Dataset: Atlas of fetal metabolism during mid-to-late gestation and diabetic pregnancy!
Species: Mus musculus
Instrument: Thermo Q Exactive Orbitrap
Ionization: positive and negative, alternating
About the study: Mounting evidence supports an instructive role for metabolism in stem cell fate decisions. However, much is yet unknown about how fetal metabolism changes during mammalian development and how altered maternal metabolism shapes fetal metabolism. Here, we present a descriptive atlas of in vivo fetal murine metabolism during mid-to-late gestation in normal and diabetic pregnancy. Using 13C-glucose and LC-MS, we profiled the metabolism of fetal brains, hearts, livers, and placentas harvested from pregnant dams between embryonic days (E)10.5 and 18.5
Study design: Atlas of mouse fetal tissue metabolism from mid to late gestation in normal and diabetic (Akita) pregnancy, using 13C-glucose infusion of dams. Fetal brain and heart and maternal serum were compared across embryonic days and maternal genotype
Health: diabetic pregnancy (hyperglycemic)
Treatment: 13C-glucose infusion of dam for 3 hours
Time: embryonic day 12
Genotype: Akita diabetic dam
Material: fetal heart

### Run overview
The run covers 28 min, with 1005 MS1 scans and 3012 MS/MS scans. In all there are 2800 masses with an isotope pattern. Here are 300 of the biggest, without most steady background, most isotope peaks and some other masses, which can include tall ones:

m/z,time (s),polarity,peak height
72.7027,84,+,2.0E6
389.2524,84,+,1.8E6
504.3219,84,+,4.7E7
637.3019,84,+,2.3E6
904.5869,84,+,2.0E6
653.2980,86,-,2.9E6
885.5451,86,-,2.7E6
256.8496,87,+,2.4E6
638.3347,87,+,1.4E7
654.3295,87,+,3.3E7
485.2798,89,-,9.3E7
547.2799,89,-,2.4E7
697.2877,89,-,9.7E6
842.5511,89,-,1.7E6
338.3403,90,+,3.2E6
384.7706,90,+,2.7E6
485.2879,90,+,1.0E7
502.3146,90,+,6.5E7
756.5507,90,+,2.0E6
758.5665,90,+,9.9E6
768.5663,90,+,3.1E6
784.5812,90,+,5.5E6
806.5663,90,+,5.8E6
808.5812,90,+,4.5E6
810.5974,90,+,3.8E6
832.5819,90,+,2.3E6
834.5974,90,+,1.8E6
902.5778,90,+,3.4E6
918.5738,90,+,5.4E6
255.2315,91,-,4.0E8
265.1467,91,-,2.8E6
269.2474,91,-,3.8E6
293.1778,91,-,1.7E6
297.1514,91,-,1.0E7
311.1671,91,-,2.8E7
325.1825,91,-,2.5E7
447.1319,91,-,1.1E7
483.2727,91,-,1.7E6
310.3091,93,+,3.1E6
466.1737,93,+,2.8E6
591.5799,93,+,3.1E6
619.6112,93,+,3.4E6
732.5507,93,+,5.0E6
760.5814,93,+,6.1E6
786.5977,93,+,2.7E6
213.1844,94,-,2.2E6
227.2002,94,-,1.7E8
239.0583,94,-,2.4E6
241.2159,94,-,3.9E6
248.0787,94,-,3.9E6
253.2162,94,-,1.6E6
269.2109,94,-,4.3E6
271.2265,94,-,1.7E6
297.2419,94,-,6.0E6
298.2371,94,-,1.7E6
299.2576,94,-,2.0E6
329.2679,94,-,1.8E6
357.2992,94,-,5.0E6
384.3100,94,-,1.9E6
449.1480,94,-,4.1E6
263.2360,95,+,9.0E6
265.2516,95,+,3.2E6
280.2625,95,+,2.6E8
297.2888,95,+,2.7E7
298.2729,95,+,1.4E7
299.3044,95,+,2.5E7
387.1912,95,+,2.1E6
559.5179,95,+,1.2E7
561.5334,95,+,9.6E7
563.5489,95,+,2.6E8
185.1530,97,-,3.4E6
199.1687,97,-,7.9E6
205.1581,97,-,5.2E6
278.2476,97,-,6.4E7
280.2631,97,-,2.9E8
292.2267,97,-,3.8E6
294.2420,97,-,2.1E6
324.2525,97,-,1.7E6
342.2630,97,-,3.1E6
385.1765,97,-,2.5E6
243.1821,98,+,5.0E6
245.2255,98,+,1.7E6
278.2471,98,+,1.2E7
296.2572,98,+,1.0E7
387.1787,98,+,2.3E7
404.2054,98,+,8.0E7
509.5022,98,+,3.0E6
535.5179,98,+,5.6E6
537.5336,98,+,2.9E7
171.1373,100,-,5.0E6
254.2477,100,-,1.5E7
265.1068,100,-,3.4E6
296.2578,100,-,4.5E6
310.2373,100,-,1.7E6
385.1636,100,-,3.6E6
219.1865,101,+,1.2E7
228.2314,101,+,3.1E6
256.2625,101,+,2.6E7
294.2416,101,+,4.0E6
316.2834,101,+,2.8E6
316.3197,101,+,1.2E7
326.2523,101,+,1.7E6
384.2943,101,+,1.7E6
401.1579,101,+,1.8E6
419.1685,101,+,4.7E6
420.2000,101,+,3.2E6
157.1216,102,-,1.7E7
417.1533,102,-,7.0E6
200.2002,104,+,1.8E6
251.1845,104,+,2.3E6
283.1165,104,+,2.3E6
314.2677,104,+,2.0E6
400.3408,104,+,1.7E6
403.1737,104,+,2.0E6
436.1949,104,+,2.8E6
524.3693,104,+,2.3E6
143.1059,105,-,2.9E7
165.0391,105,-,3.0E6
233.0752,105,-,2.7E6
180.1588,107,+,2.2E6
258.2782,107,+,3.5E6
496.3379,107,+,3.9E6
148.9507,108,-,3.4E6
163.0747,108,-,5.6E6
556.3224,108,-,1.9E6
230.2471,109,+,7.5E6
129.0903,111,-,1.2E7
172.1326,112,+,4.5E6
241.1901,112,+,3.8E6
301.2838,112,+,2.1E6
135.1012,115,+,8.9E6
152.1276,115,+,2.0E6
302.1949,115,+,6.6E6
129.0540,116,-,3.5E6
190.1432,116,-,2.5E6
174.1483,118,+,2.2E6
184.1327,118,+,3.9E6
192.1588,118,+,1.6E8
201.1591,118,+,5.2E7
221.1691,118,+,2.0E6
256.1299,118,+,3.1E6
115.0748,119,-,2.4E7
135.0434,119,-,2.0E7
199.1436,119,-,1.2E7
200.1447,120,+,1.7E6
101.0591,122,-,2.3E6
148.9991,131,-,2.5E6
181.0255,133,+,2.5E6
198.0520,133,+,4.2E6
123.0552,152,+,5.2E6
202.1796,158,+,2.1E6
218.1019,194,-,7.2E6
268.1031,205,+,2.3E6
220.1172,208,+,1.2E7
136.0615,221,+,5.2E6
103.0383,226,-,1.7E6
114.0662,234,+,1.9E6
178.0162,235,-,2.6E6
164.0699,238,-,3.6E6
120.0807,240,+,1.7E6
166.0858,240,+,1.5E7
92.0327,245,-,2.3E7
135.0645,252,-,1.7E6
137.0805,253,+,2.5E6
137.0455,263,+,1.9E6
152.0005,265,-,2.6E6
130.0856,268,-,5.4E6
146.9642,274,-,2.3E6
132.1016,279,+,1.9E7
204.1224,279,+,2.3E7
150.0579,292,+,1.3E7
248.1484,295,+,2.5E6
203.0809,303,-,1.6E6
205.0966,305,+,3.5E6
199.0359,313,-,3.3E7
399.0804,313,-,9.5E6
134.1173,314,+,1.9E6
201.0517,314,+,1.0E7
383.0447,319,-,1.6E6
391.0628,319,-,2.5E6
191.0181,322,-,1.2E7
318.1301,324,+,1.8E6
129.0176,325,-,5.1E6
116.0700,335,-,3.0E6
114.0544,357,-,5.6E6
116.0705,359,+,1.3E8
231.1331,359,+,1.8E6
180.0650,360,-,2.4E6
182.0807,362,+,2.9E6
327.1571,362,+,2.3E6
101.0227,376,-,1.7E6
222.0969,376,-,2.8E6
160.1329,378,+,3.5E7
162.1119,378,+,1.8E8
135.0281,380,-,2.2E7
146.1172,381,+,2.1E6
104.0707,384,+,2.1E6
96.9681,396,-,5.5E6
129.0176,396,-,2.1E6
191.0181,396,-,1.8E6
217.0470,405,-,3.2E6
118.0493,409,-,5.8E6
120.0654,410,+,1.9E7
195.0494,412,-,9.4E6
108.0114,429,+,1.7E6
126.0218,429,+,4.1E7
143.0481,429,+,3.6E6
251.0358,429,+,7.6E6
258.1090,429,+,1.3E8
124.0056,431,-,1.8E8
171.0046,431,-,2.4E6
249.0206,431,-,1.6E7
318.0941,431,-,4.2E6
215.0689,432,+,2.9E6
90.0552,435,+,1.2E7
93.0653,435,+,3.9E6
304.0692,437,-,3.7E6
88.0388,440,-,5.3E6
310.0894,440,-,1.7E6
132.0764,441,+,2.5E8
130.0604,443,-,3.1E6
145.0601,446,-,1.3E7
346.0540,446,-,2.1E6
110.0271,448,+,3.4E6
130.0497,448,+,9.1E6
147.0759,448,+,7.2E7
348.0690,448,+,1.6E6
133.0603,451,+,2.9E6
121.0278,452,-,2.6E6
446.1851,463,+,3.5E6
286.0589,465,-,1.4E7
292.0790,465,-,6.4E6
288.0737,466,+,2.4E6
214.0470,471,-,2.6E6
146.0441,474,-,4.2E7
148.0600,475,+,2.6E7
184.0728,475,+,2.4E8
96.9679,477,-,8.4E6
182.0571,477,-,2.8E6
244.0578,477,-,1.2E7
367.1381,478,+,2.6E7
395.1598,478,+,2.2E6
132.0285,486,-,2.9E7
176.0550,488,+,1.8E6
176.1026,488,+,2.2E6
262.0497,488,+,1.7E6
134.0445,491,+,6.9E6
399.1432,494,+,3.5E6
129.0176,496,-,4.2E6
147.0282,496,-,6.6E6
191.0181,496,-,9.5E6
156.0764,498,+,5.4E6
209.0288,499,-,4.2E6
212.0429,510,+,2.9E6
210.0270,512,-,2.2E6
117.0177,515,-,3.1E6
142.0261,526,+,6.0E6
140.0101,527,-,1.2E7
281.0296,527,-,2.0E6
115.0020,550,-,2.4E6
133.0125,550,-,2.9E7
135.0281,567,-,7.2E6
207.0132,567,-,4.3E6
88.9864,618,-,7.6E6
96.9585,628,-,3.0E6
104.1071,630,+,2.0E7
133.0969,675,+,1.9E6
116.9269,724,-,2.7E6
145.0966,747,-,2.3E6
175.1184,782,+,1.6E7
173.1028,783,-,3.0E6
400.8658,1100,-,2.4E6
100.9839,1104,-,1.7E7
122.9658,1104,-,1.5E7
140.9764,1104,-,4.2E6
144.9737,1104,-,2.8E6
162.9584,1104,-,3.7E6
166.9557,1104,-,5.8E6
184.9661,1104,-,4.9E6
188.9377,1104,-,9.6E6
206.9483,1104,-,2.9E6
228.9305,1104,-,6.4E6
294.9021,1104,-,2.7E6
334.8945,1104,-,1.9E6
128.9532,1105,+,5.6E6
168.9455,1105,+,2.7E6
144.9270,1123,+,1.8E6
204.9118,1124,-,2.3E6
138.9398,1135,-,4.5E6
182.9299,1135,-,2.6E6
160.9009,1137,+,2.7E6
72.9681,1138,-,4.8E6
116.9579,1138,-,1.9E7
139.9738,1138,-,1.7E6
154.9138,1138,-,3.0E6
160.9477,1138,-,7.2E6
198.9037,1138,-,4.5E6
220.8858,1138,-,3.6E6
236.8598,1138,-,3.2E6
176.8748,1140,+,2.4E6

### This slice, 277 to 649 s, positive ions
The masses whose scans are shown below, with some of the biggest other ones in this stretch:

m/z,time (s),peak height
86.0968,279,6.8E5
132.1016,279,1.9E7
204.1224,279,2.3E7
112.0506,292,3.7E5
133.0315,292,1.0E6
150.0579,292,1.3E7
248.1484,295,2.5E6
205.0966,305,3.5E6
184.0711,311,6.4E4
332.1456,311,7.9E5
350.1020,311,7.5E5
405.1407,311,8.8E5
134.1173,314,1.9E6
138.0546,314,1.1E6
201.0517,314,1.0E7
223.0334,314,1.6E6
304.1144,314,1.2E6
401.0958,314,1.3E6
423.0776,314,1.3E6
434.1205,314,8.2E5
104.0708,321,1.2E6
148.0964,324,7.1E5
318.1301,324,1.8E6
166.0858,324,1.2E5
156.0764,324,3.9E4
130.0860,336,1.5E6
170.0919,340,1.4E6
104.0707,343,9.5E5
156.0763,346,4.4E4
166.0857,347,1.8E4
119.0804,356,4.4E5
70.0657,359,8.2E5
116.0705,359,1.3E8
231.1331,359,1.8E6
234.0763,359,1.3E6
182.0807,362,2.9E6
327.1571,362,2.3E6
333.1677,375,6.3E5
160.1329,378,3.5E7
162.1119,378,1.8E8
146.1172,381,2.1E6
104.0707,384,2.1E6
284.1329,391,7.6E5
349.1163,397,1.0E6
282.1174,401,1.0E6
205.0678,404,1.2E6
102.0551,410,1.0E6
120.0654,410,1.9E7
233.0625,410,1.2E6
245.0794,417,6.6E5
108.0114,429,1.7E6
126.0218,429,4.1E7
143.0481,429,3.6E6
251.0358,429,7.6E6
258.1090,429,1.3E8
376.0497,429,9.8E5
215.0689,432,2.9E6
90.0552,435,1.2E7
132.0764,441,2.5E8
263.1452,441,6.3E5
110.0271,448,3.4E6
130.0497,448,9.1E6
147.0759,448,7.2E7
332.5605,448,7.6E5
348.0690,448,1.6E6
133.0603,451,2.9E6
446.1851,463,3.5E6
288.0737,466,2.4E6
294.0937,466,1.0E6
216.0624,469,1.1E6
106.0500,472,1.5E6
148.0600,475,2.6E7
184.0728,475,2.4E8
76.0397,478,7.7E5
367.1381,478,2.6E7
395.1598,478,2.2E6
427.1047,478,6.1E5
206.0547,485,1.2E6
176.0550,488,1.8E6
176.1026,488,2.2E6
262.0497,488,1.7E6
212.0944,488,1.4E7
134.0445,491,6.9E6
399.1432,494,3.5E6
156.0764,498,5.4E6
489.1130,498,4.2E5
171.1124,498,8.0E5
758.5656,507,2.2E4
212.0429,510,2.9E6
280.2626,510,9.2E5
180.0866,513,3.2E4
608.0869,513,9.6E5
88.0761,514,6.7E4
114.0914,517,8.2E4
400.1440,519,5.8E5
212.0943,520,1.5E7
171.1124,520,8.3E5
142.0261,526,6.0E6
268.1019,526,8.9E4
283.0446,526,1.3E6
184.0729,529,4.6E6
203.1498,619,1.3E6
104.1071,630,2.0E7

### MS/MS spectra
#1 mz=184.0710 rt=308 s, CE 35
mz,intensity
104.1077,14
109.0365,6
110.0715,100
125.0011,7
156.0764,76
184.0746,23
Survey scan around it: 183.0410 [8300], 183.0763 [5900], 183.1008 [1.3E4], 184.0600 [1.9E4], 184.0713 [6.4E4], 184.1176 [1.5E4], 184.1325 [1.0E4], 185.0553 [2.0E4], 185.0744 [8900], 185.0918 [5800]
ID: Likely 2-formamido-3-(1H-imidazol-5-yl)propanoic acid, O=CNC(Cc1cnc[nH]1)C(=O)O (C7H9N3O3, [M+H]+). Confidence 0.73. Likely class: Carboxylic acids and derivatives.
Candidates for C7H9N3O3 [M+H]+, with the chance of each: 2-formamido-3-(1H-imidazol-5-yl)propanoic acid, O=CNC(Cc1cnc[nH]1)C(=O)O 73% | other 27%
Peaks: 110.0715: C5H8N3+ histidine immonium | 156.0764: C6H10N3O2+ (CO lost)

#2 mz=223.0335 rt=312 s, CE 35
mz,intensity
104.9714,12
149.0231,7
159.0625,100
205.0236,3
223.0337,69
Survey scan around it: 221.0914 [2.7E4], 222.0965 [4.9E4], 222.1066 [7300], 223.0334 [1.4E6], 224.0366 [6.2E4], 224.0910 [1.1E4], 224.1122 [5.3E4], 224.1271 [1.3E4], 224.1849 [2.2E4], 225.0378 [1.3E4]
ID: Ion formula probably C5H13NaO6P+.

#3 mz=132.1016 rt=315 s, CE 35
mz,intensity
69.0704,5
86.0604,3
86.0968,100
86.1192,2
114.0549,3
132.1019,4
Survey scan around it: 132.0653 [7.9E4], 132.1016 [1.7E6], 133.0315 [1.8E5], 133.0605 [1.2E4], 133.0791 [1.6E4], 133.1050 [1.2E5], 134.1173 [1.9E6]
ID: Tentatively Isoleucine, CCC(C)C(N)C(=O)O or a related isomer (C6H13NO2, [M+H]+). Confidence 0.53. Likely class: Carboxylic acids and derivatives.
Peaks: 69.0704: C5H9+ (CH5NO2 lost) | 86.0968: C5H12N+ (CH2O2 lost) | 132.1019: C6H14NO2+ (precursor)

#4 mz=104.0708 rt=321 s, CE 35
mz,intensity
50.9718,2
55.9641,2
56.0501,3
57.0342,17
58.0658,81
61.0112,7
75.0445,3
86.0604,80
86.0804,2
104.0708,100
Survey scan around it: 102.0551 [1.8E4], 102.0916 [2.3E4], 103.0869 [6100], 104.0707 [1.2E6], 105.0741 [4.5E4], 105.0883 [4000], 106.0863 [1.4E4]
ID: Tentatively 3-aminoisobutanoic acid, CC(CN)C(=O)O (C4H9NO2, [M+H]+). Confidence 0.69.
Candidates for C4H9NO2 [M+H]+, with the chance of each: 3-aminoisobutanoic acid, CC(CN)C(=O)O 69% | other 31%
Peaks: 56.0501: C3H6N+ (CH4O2 lost) | 57.0342: C3H5O+ (CH5NO lost) | 58.0658: C3H8N+ (CH2O2 lost) | 86.0604: C4H8NO+ (H2O lost) | 104.0708: C4H10NO2+ (precursor)

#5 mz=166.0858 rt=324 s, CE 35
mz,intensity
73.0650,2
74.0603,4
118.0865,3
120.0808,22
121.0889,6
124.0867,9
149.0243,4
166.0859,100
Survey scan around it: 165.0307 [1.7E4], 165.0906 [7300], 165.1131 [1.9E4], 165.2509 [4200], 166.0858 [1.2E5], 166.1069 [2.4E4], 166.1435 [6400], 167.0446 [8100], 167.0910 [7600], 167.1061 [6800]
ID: Likely formula C9H11NO2 ([M+H]+, ion C9H12NO2+). Confidence 0.87.
Candidates for C9H11NO2 [M+H]+, with the chance of each: Phenylalanine, NC(Cc1ccccc1)C(=O)O 24% | other 76%
Peaks: 73.0650: C4H9O+ (C5H3NO lost) | 74.0603: C3H8NO+ (C6H4O lost) | 120.0808: C8H10N+ (CH2O2 lost) | 121.0889: C8H11N+• | 166.0859: C9H12NO2+ (precursor)

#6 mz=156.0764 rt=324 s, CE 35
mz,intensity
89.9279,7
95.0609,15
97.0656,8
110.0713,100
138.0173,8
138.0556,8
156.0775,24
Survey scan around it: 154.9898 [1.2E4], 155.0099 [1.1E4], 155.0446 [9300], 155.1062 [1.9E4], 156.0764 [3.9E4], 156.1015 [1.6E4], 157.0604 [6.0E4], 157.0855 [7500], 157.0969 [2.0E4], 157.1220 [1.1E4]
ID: Likely histidine, NC(Cc1c[nH]cn1)C(=O)O (C6H9N3O2, [M+H]+). Confidence 0.90. Likely class: Carboxylic acids and derivatives.
Candidates for C6H9N3O2 [M+H]+, with the chance of each: histidine, NC(Cc1c[nH]cn1)C(=O)O 90% | other 10%
Peaks: 95.0609: C5H7N2+ (CH3NO2 lost) | 110.0713: C5H8N3+ histidine immonium | 156.0775: C6H10N3O2+ (precursor)

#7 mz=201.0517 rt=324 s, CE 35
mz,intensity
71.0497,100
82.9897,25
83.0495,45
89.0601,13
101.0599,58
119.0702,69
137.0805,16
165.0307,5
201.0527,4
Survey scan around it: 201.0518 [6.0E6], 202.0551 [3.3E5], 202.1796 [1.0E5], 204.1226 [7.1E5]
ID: This mass peaks at the same time as that of scan 2, and together they fit one molecule, C5H13O6P, as [M+Na]+ there and [M+H]+ here. Likely OCC(CO)(CO)COP(O)O (C5H13O6P, [M+H]+). Confidence 0.72.
Candidates for C5H13O6P [M+H]+, with the chance of each: OCC(CO)(CO)COP(O)O 72% | other 28%
Peaks: 71.0497: C4H7O+ | 82.9897: H4O3P+ | 83.0495: C5H7O+ | 89.0601: C4H9O2+ | 101.0599: C5H9O2+ | 119.0702: C5H11O3+ (*CC(CO)(CO)CO) | 165.0307: C5H10O4P+ (2 H2O lost) | 201.0527: C5H14O6P+ (precursor)

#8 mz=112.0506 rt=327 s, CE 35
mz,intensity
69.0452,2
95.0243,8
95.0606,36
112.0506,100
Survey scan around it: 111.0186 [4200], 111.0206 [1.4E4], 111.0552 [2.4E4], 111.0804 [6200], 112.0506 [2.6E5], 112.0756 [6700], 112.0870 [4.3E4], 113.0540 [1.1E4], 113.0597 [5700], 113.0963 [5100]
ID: The ion is C4H6N3O+.

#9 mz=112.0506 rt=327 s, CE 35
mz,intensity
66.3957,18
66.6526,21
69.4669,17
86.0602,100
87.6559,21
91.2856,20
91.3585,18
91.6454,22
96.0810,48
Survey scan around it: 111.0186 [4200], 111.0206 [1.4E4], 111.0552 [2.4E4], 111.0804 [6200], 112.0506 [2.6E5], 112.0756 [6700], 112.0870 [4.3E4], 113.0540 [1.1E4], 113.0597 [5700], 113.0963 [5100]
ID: The ion is C4H6N3O+. A better scan would help confirm this. Much of the strong signal is not assigned to this ion.

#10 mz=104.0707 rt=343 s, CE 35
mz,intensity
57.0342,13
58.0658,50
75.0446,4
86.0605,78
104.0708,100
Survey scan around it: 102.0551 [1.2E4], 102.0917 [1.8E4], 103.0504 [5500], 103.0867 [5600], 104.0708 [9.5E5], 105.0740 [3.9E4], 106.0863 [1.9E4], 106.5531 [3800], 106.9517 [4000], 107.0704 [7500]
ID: Tentatively 3-aminoisobutanoic acid, CC(CN)C(=O)O (C4H9NO2, [M+H]+). Confidence 0.69.
Candidates for C4H9NO2 [M+H]+, with the chance of each: 3-aminoisobutanoic acid, CC(CN)C(=O)O 69% | other 31%
Peaks: 57.0342: C3H5O+ (CH5NO lost) | 58.0658: C3H8N+ (CH2O2 lost) | 75.0446: C3H7O2+ (CH3N lost) | 86.0605: C4H8NO+ (H2O lost) | 104.0708: C4H10NO2+ (precursor)

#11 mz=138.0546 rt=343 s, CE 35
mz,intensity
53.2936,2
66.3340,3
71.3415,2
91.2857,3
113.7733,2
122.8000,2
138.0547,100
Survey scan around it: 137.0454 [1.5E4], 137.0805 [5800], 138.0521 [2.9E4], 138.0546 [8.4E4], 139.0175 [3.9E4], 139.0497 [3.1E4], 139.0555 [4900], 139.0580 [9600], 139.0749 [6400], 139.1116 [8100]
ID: The ion is C7H8NO2+. A better scan would help confirm this.

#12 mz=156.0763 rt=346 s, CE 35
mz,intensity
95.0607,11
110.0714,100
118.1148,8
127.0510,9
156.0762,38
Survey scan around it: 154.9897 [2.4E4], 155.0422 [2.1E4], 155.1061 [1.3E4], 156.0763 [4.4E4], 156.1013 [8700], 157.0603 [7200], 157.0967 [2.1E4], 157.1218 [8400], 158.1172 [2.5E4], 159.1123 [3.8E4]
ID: Likely formula C6H9N3O2 ([M+H]+, ion C6H10N3O2+). Confidence 0.77.
Candidates for C6H9N3O2 [M+H]+, with the chance of each: histidine, NC(Cc1c[nH]cn1)C(=O)O 38% | 3-Imidazolyl-alanine, NC(Cc1ncc[nH]1)C(=O)O 6% | Cc1ncc(N)n1CC(=O)O (in silico) 4% | other 52%
Peaks: 95.0607: C5H7N2+ (CH3NO2 lost) | 110.0714: C5H8N3+ (CH2O2 lost) | 127.0510: C5H7N2O2+ (CH3N lost) | 156.0762: C6H10N3O2+ (precursor)

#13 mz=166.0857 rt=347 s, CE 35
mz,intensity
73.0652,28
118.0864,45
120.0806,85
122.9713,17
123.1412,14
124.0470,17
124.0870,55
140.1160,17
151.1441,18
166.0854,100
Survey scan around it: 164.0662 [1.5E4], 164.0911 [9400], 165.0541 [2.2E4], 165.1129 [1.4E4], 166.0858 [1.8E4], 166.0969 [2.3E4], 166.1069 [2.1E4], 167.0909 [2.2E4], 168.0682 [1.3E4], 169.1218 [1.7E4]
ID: Precursor loses CH2O2 to 120.0806. Small ions: 120.0806 C8H10N+, 118.0864 C5H12NO2+, 73.0652 C4H9O+. Often a marker: 120.0806 (phenylalanine immonium); isomers are possible. The spectrum may be mixed.

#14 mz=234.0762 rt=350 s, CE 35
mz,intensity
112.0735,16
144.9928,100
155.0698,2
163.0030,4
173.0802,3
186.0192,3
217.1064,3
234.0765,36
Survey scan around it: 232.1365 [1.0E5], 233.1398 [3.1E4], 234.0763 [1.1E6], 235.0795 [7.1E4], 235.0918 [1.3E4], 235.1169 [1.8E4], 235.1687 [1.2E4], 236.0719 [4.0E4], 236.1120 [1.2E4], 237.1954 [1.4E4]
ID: Tentatively C[N+](C)(CCO)CCCS(=O)(=O)[O-] (C7H17NO4S, [M+Na]+). Confidence 0.58. Likely class: Organic sulfonic acids and derivatives.
Candidates for C7H17NO4S [M+Na]+, with the chance of each: C[N+](C)(CCO)CCCS(=O)(=O)[O-] 58% | other 42%
Peaks: 112.0735: C4H11NNaO+ | 144.9928: C3H6NaO3S+ (C4H11NO lost) | 234.0765: C7H17NNaO4S+ (precursor)

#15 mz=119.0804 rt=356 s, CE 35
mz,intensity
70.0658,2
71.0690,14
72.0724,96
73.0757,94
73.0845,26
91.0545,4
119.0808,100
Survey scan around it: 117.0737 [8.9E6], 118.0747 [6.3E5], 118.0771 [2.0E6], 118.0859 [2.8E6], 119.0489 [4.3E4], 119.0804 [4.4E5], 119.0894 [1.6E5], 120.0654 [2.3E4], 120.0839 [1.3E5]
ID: Precursor loses CH2O2 to 73.0757. Small ions: 73.0757 C3H9N2+.

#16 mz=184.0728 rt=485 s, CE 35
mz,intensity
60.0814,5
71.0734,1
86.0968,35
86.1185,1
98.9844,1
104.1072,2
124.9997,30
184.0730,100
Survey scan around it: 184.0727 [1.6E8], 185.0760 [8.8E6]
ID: The ion is C5H15NO4P+. Confidence 1.00.
Peaks: 60.0814: C3H10N+ | 86.0968: C5H12N+ (H3PO4 lost) | 104.1072: C5H14NO+ (HPO3 lost) | 124.9997: C2H6O4P+ (C3H9N lost) | 184.0730: C5H15NO4P+ (precursor)

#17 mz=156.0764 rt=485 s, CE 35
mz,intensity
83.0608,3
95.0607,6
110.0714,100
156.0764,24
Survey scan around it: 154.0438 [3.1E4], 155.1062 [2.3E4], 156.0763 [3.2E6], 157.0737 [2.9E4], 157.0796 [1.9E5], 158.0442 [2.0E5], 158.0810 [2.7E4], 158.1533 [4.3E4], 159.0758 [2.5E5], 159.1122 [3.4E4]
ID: Best structure, with high confidence: histidine, NC(Cc1c[nH]cn1)C(=O)O (C6H9N3O2, [M+H]+). Confidence 0.91. Likely class: Carboxylic acids and derivatives.
Candidates for C6H9N3O2 [M+H]+, with the chance of each: histidine, NC(Cc1c[nH]cn1)C(=O)O 91% | other 9%
Peaks: 95.0607: C5H7N2+ (CH3NO2 lost) | 110.0714: C5H8N3+ histidine immonium | 156.0764: C6H10N3O2+ (precursor)

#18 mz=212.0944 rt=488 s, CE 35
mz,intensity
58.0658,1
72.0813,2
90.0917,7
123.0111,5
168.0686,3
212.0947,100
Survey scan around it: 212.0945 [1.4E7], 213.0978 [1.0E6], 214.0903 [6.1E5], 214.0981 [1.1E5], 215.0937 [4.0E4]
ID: The ion is C7H18NO4S+. Confidence 1.00. Likely class: Organic sulfonic acids and derivatives.
Peaks: 58.0658: C3H8N+ | 72.0813: C4H10N+ | 90.0917: C4H12NO+ | 123.0111: C3H7O3S+ (C4H11NO lost) | 168.0686: C5H14NO3S+ (C2H4O lost) | 212.0947: C7H18NO4S+ (precursor)

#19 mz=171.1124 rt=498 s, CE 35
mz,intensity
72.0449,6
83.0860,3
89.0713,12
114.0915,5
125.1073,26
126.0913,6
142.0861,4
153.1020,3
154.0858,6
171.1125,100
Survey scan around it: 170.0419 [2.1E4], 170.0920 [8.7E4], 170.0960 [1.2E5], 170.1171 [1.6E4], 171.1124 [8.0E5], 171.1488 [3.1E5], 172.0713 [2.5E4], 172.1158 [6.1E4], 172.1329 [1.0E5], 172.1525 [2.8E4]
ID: The ion is C8H15N2O2+. Confidence 0.99.
Candidates for C8H14N2O2 [M+H]+, with the chance of each: 1,5-diazecane-2,6-dione, O=C1CCCCNC(=O)CCN1 10% | other 90%
Peaks: 72.0449: C3H6NO+ (C5H9NO lost) | 83.0860: C6H11+ (C2H4N2O2 lost) | 89.0713: C3H9N2O+ (C5H6O lost) | 114.0915: C6H12NO+ (C2H3NO lost) | 125.1073: C7H13N2+ (CH2O2 lost) | 126.0913: C7H12NO+ (CH3NO lost) | 142.0861: C7H12NO2+ (CH3N lost) | 153.1020: C8H13N2O+ (H2O lost) | 154.0858: C8H12NO2+ (NH3 lost) | 171.1125: C8H15N2O2+ (precursor)

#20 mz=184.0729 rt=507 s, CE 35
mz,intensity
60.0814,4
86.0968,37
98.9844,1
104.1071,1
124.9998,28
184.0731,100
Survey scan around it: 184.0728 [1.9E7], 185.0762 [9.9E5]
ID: The ion is C5H15NO4P+. Possibly formed in the source. Confidence 1.00.
Peaks: 60.0814: C3H10N+ | 86.0968: C5H12N+ (H3PO4 lost) | 124.9998: C2H6O4P+ (C3H9N lost) | 184.0731: C5H15NO4P+ (precursor)

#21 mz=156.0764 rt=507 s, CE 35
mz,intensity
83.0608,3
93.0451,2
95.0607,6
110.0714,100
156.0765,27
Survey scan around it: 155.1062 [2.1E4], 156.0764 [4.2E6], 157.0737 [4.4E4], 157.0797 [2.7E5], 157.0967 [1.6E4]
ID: Putatively histidine (C6H9N3O2, [M+H]+): n1c[nH]c(CC(N)C(=O)O)c1. Belongs to Organic acids and derivatives > Carboxylic acids and derivatives.
Peaks: 83.0608: C4H7N2+ (*Cc1cnc[nH]1) | 93.0451: C5H5N2+ (CH5NO2 lost) | 95.0607: C5H7N2+ (CH3NO2 lost) | 110.0714: C5H8N3+ histidine immonium | 156.0765: C6H10N3O2+ (precursor)

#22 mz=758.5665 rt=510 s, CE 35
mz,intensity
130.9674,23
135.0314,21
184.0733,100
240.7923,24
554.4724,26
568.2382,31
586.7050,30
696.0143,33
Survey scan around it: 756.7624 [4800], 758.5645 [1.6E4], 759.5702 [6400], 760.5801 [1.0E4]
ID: PC 34:2, C42H80NO8P, [M+H]+; phosphatidylcholine by its class-specific fragments.
Peaks: 135.0314: C7H5NO2+• | 184.0733: C5H15NO4P+ | 554.4724: C33H65NO3P+

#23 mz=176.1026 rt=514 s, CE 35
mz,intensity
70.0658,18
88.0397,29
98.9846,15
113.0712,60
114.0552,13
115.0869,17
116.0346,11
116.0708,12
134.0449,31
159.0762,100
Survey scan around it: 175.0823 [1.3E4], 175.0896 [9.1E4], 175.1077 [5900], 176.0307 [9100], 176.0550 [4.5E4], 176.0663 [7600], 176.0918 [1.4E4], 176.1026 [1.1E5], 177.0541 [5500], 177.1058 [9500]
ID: Best structure, with high confidence: Citrulline, NC(=O)NCCCC(N)C(=O)O (C6H13N3O3, [M+H]+). Confidence 0.91. Likely class: Carboxylic acids and derivatives.
Candidates for C6H13N3O3 [M+H]+, with the chance of each: Citrulline, NC(=O)NCCCC(N)C(=O)O 91% | other 9%
Peaks: 70.0658: C4H8N+ | 88.0397: C3H6NO2+ (C3H8N2O lost) | 113.0712: C5H9N2O+ (CH5NO2 lost) | 114.0552: C5H8NO2+ (CH6N2O lost) | 115.0869: C5H11N2O+ (CH3NO2 lost) | 116.0346: C4H6NO3+ (C2H8N2 lost) | 116.0708: C5H10NO2+ (*CCCC(N)C(=O)O) | 159.0762: C6H11N2O3+ (NH3 lost)

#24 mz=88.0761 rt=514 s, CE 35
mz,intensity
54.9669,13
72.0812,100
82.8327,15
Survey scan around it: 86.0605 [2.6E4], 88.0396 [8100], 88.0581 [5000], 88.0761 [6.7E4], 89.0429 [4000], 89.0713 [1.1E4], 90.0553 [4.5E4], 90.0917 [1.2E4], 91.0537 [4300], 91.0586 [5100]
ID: Ion formula probably C4H10NO+.

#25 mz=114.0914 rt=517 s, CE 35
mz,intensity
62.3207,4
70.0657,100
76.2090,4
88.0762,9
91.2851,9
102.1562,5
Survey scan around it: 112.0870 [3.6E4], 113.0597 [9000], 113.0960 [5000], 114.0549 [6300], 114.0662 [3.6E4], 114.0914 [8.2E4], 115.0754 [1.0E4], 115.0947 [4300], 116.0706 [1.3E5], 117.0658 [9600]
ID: Likely formula C6H11NO ([M+H]+, ion C6H12NO+). Confidence 0.84.
Candidates for C6H13NO2 [M+H-H2O]+, with the chance of each: 4-(2-Hydroxyethyl)morpholine, OCCN1CCOCC1 17% | other 83%
Peaks: 70.0657: C4H8N+ (C2H4O lost) | 88.0762: C4H10NO+ (C2H2 lost)

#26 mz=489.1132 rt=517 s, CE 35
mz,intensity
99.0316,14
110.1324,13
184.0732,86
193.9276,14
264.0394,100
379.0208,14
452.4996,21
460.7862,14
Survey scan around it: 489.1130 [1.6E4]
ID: The ion is C14H27N4O11P2+. Confidence 1.00.
Peaks: 184.0732: C5H15NO4P+ | 193.9276: C2N2O5P2+• | 379.0208: C12H15NO9P2+•

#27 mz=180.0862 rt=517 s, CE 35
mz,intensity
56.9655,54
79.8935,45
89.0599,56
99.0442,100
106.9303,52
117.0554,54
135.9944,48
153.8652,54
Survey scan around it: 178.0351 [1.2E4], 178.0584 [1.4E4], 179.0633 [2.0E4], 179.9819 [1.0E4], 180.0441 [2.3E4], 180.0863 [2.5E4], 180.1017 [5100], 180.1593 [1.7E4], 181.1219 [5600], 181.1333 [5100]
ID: Ion formula probably C6H14NO5+. Much of the strong signal is not assigned to this ion. The spectrum may be mixed.

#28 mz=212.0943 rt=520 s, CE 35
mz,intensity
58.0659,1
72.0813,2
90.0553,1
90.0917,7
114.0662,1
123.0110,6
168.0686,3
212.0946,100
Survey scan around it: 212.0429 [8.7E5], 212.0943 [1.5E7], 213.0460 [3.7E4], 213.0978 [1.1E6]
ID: The ion is C7H18NO4S+. Confidence 1.00. Likely class: Organic sulfonic acids and derivatives.
Peaks: 58.0659: C3H8N+ | 72.0813: C4H10N+ | 90.0553: C3H8NO2+ | 90.0917: C4H12NO+ | 123.0110: C3H7O3S+ (C4H11NO lost) | 168.0686: C5H14NO3S+ (C2H4O lost) | 212.0946: C7H18NO4S+ (precursor)

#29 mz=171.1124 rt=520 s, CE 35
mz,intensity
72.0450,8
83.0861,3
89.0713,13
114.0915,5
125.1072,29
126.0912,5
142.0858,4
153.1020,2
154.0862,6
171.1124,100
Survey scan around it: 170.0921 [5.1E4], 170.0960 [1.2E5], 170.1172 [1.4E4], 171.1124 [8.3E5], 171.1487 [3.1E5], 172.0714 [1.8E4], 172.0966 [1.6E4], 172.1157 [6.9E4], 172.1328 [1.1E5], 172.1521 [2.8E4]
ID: The ion is C8H15N2O2+. Confidence 0.99.
Candidates for C8H14N2O2 [M+H]+, with the chance of each: 1,5-diazecane-2,6-dione, O=C1CCCCNC(=O)CCN1 10% | other 90%
Peaks: 72.0450: C3H6NO+ (C5H9NO lost) | 83.0861: C6H11+ (C2H4N2O2 lost) | 89.0713: C3H9N2O+ (C5H6O lost) | 114.0915: C6H12NO+ (C2H3NO lost) | 125.1072: C7H13N2+ (CH2O2 lost) | 126.0912: C7H12NO+ (CH3NO lost) | 142.0858: C7H12NO2+ (CH3N lost) | 153.1020: C8H13N2O+ (H2O lost) | 154.0862: C8H12NO2+ (NH3 lost) | 171.1124: C8H15N2O2+ (precursor)

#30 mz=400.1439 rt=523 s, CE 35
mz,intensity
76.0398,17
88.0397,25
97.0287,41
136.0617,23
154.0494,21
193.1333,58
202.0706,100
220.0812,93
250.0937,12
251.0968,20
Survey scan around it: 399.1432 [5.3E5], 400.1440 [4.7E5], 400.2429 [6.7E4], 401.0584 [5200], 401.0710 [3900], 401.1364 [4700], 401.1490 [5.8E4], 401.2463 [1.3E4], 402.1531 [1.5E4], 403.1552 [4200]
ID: Likely formula C14H25NO12 ([M+H]+, ion C14H26NO12+). Confidence 0.98.
Candidates for C14H25NO12 [M+H]+, with the chance of each: O=C(O)CNCC1(O)OC(CO)C(OC2OC(CO)C(O)C(O)C2O)C1O 15% | other 85%
Peaks: 76.0398: C2H6NO2+ | 88.0397: C3H6NO2+ | 97.0287: C5H5O2+ | 154.0494: C7H8NO3+ | 202.0706: C8H12NO5+ | 220.0812: C8H14NO6+ | 250.0937: C9H16NO7+

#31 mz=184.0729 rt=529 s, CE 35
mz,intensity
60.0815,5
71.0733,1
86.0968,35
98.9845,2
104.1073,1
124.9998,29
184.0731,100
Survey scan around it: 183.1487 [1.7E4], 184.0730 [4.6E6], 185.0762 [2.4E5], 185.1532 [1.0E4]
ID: The ion is C5H15NO4P+. Confidence 1.00.
Peaks: 60.0815: C3H10N+ | 86.0968: C5H12N+ (H3PO4 lost) | 98.9845: H4O4P+ (C5H11N lost) | 124.9998: C2H6O4P+ (C3H9N lost) | 184.0731: C5H15NO4P+ (precursor)

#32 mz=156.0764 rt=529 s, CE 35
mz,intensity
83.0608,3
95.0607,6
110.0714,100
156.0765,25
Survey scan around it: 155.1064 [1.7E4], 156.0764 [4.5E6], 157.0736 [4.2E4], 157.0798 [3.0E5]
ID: Best structure, with high confidence: histidine, NC(Cc1c[nH]cn1)C(=O)O (C6H9N3O2, [M+H]+). Confidence 0.91. Likely class: Carboxylic acids and derivatives.
Candidates for C6H9N3O2 [M+H]+, with the chance of each: histidine, NC(Cc1c[nH]cn1)C(=O)O 91% | other 9%
Peaks: 95.0607: C5H7N2+ (CH3NO2 lost) | 110.0714: C5H8N3+ histidine immonium | 156.0765: C6H10N3O2+ (precursor)

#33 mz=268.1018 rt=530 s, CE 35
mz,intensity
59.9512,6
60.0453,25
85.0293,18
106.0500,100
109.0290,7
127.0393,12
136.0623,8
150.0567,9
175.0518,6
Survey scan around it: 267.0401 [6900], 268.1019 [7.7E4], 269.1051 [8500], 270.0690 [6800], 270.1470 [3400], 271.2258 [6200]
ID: Likely formula C9H17NO8 ([M+H]+, ion C9H18NO8+). Confidence 0.96.
Candidates for C9H17NO8 [M+H]+, with the chance of each: O-(alpha-mannosyl)-serine, NC(COC1OC(CO)C(O)C(O)C1O)C(=O)O 14% | O=C(O)C(CO)NC1OC(CO)C(O)C(O)C1O 14% | other 72%
Peaks: 60.0453: C2H6NO+ | 85.0293: C4H5O2+ | 106.0500: C3H8NO3+ | 109.0290: C6H5O2+ | 127.0393: C6H7O3+

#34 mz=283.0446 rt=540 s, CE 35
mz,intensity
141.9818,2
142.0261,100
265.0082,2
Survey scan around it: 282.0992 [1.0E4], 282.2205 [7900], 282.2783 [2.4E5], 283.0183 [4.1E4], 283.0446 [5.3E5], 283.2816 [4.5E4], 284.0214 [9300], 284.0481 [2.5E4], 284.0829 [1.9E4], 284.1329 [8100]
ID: The ion is C4H17N2O8P2+. Confidence 0.93.
Peaks: 142.0261: C2H9NO4P+

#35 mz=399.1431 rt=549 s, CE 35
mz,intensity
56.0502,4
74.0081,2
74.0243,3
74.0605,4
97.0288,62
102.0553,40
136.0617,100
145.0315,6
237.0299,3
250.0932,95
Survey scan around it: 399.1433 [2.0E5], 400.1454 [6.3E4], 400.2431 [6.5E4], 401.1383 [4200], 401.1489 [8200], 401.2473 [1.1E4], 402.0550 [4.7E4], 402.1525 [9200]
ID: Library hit: S-adenosyl-L-methionine; C15H22N6O5S; [M+H]+; C[S+](CCC(N)C(=O)[O-])CC1OC(n2cnc3c(N)ncnc32)C(O)C1O. Class: Nucleosides, nucleotides, and analogues > 5-deoxyribonucleosides.
Peaks: 56.0502: C3H6N+ | 74.0605: C3H8NO+ | 97.0288: C5H5O2+ | 102.0553: C4H8NO2+ | 136.0617: C5H6N5+ protonated adenine | 250.0932: C10H12N5O3+ (*CC1OC(n2cnc3c(N)ncnc32)C(O)C1O)

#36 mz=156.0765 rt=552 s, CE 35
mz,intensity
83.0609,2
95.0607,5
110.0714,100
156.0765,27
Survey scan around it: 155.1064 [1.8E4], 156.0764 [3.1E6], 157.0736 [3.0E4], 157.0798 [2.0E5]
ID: Best structure, with high confidence: histidine, NC(Cc1c[nH]cn1)C(=O)O (C6H9N3O2, [M+H]+). Confidence 0.91.
Candidates for C6H9N3O2 [M+H]+, with the chance of each: histidine, NC(Cc1c[nH]cn1)C(=O)O 91% | other 9%
Peaks: 95.0607: C5H7N2+ (CH3NO2 lost) | 110.0714: C5H8N3+ histidine immonium | 156.0765: C6H10N3O2+ (precursor)

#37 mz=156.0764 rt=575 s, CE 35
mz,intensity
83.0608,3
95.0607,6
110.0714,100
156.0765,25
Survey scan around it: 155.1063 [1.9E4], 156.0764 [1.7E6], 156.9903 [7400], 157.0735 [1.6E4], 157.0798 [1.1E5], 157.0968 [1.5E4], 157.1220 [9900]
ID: Best structure, with high confidence: histidine, NC(Cc1c[nH]cn1)C(=O)O (C6H9N3O2, [M+H]+). Confidence 0.91. Likely class: Carboxylic acids and derivatives.
Candidates for C6H9N3O2 [M+H]+, with the chance of each: histidine, NC(Cc1c[nH]cn1)C(=O)O 91% | other 9%
Peaks: 95.0607: C5H7N2+ (CH3NO2 lost) | 110.0714: C5H8N3+ histidine immonium | 156.0765: C6H10N3O2+ (precursor)

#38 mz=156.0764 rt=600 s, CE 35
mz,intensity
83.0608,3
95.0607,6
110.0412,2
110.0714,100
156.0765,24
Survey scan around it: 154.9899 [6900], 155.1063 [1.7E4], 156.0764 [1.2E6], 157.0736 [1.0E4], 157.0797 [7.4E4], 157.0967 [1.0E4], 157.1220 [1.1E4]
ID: Best structure, with high confidence: histidine, NC(Cc1c[nH]cn1)C(=O)O (C6H9N3O2, [M+H]+). Confidence 0.91. Likely class: Carboxylic acids and derivatives.
Candidates for C6H9N3O2 [M+H]+, with the chance of each: histidine, NC(Cc1c[nH]cn1)C(=O)O 91% | other 9%
Peaks: 95.0607: C5H7N2+ (CH3NO2 lost) | 110.0714: C5H8N3+ histidine immonium | 156.0765: C6H10N3O2+ (precursor)

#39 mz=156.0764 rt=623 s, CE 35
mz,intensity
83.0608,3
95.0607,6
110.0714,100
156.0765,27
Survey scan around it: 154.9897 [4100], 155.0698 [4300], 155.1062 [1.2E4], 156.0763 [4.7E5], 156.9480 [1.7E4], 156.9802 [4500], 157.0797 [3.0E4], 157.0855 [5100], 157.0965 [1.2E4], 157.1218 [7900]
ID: Best structure, with high confidence: histidine, NC(Cc1c[nH]cn1)C(=O)O (C6H9N3O2, [M+H]+). Confidence 0.91. Likely class: Carboxylic acids and derivatives.
Candidates for C6H9N3O2 [M+H]+, with the chance of each: histidine, NC(Cc1c[nH]cn1)C(=O)O 91% | other 9%
Peaks: 95.0607: C5H7N2+ (CH3NO2 lost) | 110.0714: C5H8N3+ histidine immonium | 156.0765: C6H10N3O2+ (precursor)

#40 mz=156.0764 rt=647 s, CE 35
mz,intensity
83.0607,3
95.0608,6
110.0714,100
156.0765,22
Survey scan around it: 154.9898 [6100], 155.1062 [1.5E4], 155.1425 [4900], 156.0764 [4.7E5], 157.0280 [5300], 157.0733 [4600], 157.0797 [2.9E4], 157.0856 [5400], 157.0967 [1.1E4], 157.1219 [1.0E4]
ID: Best structure, with high confidence: histidine, NC(Cc1c[nH]cn1)C(=O)O (C6H9N3O2, [M+H]+). Confidence 0.91. Likely class: Carboxylic acids and derivatives.
Candidates for C6H9N3O2 [M+H]+, with the chance of each: histidine, NC(Cc1c[nH]cn1)C(=O)O 91% | other 9%
Peaks: 95.0608: C5H7N2+ (CH3NO2 lost) | 110.0714: C5H8N3+ histidine immonium | 156.0765: C6H10N3O2+ (precursor)

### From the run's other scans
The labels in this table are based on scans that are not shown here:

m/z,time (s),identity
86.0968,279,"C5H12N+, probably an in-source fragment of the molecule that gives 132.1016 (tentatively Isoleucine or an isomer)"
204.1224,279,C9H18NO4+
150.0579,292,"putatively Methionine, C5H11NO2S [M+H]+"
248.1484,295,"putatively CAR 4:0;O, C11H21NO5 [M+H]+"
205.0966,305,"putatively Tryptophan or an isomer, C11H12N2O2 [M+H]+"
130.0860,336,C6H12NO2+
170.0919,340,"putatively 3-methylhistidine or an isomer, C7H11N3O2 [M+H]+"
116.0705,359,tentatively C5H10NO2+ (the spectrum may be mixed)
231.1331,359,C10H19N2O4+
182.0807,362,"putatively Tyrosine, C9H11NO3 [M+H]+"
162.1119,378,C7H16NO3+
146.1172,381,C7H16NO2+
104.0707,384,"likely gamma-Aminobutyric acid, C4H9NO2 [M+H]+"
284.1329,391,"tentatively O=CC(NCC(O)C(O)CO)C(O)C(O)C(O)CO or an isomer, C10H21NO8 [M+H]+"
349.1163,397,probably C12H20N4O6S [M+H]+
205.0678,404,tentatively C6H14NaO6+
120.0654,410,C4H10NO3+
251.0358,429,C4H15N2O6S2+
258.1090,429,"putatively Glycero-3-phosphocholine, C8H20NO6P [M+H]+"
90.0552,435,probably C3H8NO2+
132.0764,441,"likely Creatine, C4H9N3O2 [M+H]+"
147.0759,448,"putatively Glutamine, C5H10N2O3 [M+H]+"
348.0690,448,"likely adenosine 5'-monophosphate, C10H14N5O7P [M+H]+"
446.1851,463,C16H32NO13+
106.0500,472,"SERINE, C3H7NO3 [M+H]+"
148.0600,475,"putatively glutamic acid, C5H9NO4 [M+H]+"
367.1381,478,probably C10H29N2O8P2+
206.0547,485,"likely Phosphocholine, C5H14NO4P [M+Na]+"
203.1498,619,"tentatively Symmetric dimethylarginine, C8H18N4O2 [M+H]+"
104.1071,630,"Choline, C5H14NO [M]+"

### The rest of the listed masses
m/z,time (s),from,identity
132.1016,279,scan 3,"tentatively Isoleucine or an isomer, C6H13NO2 [M+H]+"
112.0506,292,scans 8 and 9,probably C4H6N3O+
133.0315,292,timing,probably [M+H-NH3]+ of the molecule that gives 150.0579 (putatively Methionine)
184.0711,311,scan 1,"likely 2-formamido-3-(1H-imidazol-5-yl)propanoic acid, C7H9N3O3 [M+H]+"
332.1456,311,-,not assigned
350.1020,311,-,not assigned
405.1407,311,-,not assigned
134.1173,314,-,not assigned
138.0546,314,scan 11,probably C7H8NO2+
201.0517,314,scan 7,"likely OCC(CO)(CO)COP(O)O, C5H13O6P [M+H]+, usually a lab contaminant"
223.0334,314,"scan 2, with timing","probably [M+Na]+ of the molecule that gives 201.0517 (likely OCC(CO)(CO)COP(O)O), usually a lab contaminant"
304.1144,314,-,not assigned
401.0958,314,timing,"probably [2M+H]+ of the molecule that gives 201.0517 (likely OCC(CO)(CO)COP(O)O), usually a lab contaminant"
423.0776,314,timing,"probably [2M+Na]+ of the molecule that gives 201.0517 (likely OCC(CO)(CO)COP(O)O), usually a lab contaminant"
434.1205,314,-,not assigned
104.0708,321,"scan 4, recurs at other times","tentatively 3-aminoisobutanoic acid, C4H9NO2 [M+H]+ (perhaps background, or a peak's tail)"
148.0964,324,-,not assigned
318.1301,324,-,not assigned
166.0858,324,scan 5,probably C9H11NO2 [M+H]+
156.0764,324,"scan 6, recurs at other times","likely histidine, C6H9N3O2 [M+H]+ (perhaps background, or a peak's tail)"
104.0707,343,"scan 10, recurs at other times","tentatively 3-aminoisobutanoic acid, C4H9NO2 [M+H]+ (perhaps background, or a peak's tail)"
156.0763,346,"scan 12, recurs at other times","probably C6H9N3O2 [M+H]+ (perhaps background, or a peak's tail)"
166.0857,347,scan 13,not assigned
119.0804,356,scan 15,not assigned
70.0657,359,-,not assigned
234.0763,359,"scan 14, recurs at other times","tentatively C[N+](C)(CCO)CCCS(=O)(=O)[O-], C7H17NO4S [M+Na]+, usually a lab contaminant (perhaps background, or a peak's tail)"
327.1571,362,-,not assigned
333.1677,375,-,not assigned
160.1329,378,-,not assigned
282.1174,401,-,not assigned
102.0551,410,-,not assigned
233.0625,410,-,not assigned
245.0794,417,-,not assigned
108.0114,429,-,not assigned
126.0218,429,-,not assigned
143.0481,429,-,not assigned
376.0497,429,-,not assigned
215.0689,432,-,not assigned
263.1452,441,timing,probably [2M+H]+ of the molecule that gives 132.0764 (likely Creatine)
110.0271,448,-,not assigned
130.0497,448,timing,probably [M+H-NH3]+ of the molecule that gives 147.0759 (putatively Glutamine)
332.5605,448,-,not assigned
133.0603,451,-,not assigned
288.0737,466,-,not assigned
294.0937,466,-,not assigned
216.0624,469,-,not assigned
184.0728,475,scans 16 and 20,C5H15NO4P+
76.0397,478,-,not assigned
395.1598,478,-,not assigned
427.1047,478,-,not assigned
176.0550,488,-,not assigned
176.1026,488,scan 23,"Citrulline, C6H13N3O3 [M+H]+"
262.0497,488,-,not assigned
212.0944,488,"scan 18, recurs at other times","C7H18NO4S+ (perhaps background, or a peak's tail)"
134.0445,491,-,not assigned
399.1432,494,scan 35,"putatively S-adenosyl-L-methionine, C15H22N6O5S [M+H]+"
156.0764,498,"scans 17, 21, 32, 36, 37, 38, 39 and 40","histidine, C6H9N3O2 [M+H]+"
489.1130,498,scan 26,C14H27N4O11P2+
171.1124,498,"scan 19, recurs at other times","C8H15N2O2+ (perhaps background, or a peak's tail)"
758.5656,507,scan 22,"PC 34:2, C42H80NO8P [M+H]+"
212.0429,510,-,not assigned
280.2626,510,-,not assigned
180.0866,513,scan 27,tentatively C6H14NO5+ (the spectrum may be mixed)
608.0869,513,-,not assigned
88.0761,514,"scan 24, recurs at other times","tentatively C4H10NO+ (perhaps background, or a peak's tail)"
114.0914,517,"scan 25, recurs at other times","probably C6H11NO [M+H]+ (perhaps background, or a peak's tail)"
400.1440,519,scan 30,probably C14H25NO12 [M+H]+
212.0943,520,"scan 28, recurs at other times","C7H18NO4S+ (perhaps background, or a peak's tail)"
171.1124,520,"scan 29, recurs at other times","C8H15N2O2+ (perhaps background, or a peak's tail)"
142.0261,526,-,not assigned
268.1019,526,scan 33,probably C9H17NO8 [M+H]+
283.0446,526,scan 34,C4H17N2O8P2+
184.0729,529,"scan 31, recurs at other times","C5H15NO4P+ (perhaps background, or a peak's tail)"

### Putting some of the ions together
- At 279 s, 2 masses probably come from one molecule, tentatively Isoleucine or an isomer (C6H13NO2): 132.1016 [M+H]+ and 86.0968 fragment.
- At 292 s, 2 masses probably come from one molecule, putatively Methionine (C5H11NO2S): 150.0579 [M+H]+ and 133.0315 [M+H-NH3]+.
- At 314 s, 4 masses probably come from one molecule, likely OCC(CO)(CO)COP(O)O (C5H13O6P), usually a lab contaminant: 201.0517 [M+H]+, 223.0334 [M+Na]+, 401.0958 [2M+H]+ and 423.0776 [2M+Na]+.
- At 441 s, 2 masses probably come from one molecule, likely Creatine (C4H9N3O2): 132.0764 [M+H]+ and 263.1452 [2M+H]+.
- At 448 s, 2 masses probably come from one molecule, putatively Glutamine (C5H10N2O3): 147.0759 [M+H]+ and 130.0497 [M+H-NH3]+.